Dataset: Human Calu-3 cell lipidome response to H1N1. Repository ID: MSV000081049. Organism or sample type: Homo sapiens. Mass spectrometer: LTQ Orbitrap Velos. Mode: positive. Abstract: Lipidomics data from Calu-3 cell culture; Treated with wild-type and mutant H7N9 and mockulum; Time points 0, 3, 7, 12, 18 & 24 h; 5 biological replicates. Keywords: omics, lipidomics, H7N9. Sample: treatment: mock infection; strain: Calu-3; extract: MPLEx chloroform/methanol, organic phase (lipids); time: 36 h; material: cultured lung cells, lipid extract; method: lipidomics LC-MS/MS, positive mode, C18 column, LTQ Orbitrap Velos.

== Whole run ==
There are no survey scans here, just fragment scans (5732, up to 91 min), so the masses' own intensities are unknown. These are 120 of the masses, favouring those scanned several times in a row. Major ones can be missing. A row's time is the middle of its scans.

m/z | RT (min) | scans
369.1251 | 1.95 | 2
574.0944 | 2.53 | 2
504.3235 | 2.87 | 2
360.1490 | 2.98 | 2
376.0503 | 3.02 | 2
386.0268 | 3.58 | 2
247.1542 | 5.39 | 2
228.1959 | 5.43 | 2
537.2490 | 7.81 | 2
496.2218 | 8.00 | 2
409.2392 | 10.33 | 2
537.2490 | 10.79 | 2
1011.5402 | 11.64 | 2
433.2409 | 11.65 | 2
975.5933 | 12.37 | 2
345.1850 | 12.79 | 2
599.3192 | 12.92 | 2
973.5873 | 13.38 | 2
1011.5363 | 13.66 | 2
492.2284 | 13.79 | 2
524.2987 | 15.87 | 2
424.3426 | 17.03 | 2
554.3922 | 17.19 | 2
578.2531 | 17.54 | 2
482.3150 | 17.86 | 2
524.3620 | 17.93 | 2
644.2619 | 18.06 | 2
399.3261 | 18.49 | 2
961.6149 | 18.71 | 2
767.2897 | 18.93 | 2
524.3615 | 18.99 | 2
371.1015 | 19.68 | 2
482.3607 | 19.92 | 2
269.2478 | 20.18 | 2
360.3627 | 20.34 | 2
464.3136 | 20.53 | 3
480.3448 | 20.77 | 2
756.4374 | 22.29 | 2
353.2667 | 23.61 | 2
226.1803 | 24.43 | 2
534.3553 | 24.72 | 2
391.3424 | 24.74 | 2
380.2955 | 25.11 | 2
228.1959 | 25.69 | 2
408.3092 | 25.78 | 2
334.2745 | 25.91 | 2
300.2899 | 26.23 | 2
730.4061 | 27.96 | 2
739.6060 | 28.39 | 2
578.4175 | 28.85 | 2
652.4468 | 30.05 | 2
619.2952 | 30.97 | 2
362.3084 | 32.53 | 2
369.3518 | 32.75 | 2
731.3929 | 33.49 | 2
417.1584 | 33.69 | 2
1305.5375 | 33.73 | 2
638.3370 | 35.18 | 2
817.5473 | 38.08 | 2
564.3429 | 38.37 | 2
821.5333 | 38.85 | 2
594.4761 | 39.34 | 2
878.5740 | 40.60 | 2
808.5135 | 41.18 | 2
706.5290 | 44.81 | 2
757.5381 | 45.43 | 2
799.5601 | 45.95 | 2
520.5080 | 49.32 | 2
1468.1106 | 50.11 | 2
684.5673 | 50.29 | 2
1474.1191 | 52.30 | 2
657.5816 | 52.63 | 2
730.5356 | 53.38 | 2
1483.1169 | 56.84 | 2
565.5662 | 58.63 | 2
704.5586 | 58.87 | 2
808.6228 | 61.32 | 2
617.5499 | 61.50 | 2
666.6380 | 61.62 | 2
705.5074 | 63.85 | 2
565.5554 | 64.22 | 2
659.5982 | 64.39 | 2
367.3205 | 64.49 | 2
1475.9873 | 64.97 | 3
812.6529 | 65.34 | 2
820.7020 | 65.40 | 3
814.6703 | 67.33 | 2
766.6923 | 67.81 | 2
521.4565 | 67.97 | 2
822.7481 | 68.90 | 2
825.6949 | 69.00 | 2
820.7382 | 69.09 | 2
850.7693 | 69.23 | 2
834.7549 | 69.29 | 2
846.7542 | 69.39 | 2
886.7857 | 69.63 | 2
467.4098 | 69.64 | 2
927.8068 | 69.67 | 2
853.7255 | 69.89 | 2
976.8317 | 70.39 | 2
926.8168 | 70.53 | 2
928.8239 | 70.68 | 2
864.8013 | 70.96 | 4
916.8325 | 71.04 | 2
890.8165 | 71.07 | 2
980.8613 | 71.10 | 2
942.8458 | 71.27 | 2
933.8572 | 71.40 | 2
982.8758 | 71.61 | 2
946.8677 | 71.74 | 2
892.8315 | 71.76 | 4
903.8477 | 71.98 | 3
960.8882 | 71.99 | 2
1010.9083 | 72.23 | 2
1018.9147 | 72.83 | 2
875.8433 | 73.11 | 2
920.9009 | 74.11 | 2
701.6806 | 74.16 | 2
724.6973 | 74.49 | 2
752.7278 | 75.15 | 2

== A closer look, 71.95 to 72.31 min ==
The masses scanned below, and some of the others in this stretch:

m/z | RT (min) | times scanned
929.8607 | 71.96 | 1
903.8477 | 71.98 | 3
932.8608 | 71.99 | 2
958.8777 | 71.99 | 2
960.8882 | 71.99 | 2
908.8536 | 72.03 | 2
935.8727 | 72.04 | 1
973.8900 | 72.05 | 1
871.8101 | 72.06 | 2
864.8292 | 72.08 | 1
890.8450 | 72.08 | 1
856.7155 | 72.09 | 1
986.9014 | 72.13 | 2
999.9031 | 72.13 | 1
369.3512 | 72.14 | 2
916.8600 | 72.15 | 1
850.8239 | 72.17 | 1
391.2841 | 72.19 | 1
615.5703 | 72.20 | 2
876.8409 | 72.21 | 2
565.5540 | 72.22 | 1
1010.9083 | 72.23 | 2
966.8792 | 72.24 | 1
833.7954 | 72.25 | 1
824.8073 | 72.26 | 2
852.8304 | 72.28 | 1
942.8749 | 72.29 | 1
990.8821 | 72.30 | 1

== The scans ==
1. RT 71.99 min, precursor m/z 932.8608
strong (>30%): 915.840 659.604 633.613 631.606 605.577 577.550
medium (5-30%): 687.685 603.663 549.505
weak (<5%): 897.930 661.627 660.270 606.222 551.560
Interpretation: Ion formula C59H114NO6+; adduct and structure open. This scan alone may not settle the call.

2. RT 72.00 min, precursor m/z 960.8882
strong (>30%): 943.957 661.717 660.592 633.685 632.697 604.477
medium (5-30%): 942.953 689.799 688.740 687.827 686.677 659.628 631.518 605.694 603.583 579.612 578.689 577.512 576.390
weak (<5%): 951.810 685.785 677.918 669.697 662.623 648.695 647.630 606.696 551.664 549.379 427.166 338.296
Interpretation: Ion formula probably C61H116NO6+. What was isolated is the M+2 isotope of that ion.

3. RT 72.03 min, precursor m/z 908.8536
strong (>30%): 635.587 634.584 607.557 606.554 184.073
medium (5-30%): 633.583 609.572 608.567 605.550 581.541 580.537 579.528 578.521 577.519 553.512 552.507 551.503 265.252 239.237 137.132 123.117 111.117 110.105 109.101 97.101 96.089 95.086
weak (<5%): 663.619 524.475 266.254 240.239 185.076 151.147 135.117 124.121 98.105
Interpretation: Low-mass fragments fit 137.132 C10H17+, 123.117 C9H15+, 111.117 C8H15+, 109.101 C8H13+, 97.101 C7H13+, 95.086 C7H11+. No formula scored well. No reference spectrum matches.

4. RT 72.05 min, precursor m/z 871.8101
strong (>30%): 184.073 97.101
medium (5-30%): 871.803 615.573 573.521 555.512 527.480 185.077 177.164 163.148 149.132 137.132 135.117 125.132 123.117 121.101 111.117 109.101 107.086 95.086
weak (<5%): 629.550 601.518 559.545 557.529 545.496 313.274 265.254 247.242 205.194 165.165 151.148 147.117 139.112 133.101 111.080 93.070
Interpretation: Low-mass fragments fit 163.148 C12H19+, 149.132 C11H17+, 137.132 C10H17+, 135.117 C10H15+, 125.132 C9H17+, 123.117 C9H15+, 121.101 C9H13+, 111.117 C8H15+, 109.101 C8H13+, 107.086 C8H11+, 97.101 C7H13+, 95.086 C7H11+. No formula scored well. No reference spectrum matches.

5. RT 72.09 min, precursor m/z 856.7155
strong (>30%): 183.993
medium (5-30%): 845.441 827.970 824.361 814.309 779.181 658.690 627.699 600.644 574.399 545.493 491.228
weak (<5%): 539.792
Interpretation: Ion formula probably C50H99NO7P+. This scan alone may not settle the call. (p = 0.70).
Peak formulas, by exact mass: m/z 183.993 C7H5O4P+•; m/z 545.493 C36H65O3+; m/z 600.644 C42H82N+

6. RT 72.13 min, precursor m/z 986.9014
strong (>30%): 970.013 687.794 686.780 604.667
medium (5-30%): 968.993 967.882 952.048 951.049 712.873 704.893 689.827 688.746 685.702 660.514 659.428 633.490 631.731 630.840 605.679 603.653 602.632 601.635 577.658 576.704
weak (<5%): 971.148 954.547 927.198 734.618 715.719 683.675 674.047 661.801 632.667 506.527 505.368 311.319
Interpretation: Ion formula probably C63H118NO6+. What was isolated is the M+2 isotope of that ion.

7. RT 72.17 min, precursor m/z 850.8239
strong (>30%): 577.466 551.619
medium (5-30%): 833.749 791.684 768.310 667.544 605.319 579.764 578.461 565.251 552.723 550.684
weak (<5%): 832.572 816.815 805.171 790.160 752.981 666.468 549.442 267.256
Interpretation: Ion formula probably C54H108NO5+. This scan alone may not settle the call.

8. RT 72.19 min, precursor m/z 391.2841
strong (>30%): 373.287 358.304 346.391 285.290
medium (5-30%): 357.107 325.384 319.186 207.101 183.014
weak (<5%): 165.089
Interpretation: Ion formula probably C24H39O4+. Some main peaks are unassigned, so the spectrum may be mixed.

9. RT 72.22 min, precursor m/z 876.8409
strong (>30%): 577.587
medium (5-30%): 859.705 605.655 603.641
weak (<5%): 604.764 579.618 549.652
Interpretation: Ion formula probably C56H110NO5+. This scan alone may not settle the call.

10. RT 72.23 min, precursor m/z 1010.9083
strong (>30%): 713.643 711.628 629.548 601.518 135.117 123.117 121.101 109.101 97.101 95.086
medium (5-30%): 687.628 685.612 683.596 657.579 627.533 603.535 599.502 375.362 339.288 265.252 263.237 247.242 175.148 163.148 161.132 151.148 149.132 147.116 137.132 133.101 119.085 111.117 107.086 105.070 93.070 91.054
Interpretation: Level 3: TG 62:5 | C65H116O6 | [M+NH4]+.
Peak formulas, by exact mass: m/z 91.054 C7H7+; m/z 93.070 C7H9+; m/z 95.086 C7H11+; m/z 97.101 C7H13+; m/z 105.070 C8H9+; m/z 107.086 C8H11+; m/z 109.101 C8H13+; m/z 111.117 C8H15+; m/z 119.085 C9H11+; m/z 121.101 C9H13+; m/z 123.117 C9H15+; m/z 133.101 C10H13+; m/z 135.117 C10H15+; m/z 137.132 C10H17+; m/z 147.116 C11H15+; m/z 149.132 C11H17+; m/z 151.148 C11H19+; m/z 161.132 C12H17+; m/z 163.148 C12H19+; m/z 175.148 C13H19+; m/z 247.242 C18H31+; m/z 263.237 C18H31O+; m/z 265.252 C18H33O+; m/z 339.288 C21H39O3+; m/z 375.362 C26H47O+; m/z 599.502 C39H67O4+; m/z 601.518 C39H69O4+; m/z 603.535 C39H71O4+; m/z 627.533 C41H71O4+; m/z 629.548 C41H73O4+; m/z 657.579 C43H77O4+; m/z 683.596 C45H79O4+; m/z 685.612 C45H81O4+; m/z 687.628 C45H83O4+; m/z 711.628 C47H83O4+; m/z 713.643 C47H85O4+

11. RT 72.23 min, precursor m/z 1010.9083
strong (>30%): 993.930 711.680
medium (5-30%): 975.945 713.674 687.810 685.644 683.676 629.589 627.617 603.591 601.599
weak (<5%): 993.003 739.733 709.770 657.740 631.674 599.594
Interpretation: Ion formula probably C65H120NO6+. This scan alone may not settle the call.

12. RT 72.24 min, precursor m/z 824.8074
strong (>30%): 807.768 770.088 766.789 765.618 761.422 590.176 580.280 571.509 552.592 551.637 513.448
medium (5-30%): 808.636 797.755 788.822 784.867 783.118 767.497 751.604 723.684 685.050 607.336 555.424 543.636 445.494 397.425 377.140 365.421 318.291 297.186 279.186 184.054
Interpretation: Ion formula probably C52H106NO5+. This scan alone may not settle the call. Some main peaks are unassigned, so the spectrum may be mixed.

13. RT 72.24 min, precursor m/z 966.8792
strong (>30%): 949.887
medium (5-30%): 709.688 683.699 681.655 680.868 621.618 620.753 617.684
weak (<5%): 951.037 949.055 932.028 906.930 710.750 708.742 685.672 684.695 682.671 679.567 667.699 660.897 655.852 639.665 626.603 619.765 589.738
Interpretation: Ion formula probably C63H114NO5+. What was isolated is the M+2 isotope of that ion.

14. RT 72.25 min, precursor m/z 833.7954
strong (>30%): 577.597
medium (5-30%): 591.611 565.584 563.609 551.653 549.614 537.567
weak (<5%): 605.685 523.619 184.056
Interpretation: Ion formula probably C54H105O5+. Another ion of the same compound would help confirm this.

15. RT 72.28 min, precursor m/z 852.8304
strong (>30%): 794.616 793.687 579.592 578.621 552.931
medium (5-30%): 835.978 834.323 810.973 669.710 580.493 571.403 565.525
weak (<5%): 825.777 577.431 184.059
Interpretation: Ion formula probably C54H108NO5+. What was isolated is the M+2 isotope of that ion.

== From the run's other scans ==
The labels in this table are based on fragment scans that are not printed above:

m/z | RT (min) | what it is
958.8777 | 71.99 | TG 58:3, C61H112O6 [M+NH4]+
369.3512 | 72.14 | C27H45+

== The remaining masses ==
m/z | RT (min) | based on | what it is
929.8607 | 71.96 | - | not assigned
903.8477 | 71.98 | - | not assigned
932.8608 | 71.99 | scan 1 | probably C59H114NO6+
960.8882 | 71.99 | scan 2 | perhaps an isotope peak of C61H116NO6+
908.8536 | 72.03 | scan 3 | not assigned
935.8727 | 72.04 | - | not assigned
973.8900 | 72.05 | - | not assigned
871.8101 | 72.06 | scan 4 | not assigned
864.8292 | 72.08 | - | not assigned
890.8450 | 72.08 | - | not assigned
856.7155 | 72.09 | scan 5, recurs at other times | tentatively C50H99NO7P+ (perhaps background, or a peak's tail)
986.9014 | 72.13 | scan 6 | perhaps an isotope peak of C63H118NO6+
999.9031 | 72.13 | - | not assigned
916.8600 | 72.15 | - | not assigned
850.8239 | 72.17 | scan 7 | tentatively C54H108NO5+
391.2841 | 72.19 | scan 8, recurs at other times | tentatively C24H39O4+ (the spectrum may be mixed) (perhaps background, or a peak's tail)
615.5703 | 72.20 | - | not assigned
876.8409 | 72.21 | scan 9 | tentatively C56H110NO5+
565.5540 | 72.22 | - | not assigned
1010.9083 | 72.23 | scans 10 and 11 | TG 62:5, C65H116O6 [M+NH4]+
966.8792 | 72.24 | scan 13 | perhaps an isotope peak of C63H114NO5+
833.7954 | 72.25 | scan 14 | tentatively C54H105O5+
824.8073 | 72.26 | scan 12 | tentatively C52H106NO5+ (the spectrum may be mixed)
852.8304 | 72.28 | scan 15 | perhaps an isotope peak of C54H108NO5+
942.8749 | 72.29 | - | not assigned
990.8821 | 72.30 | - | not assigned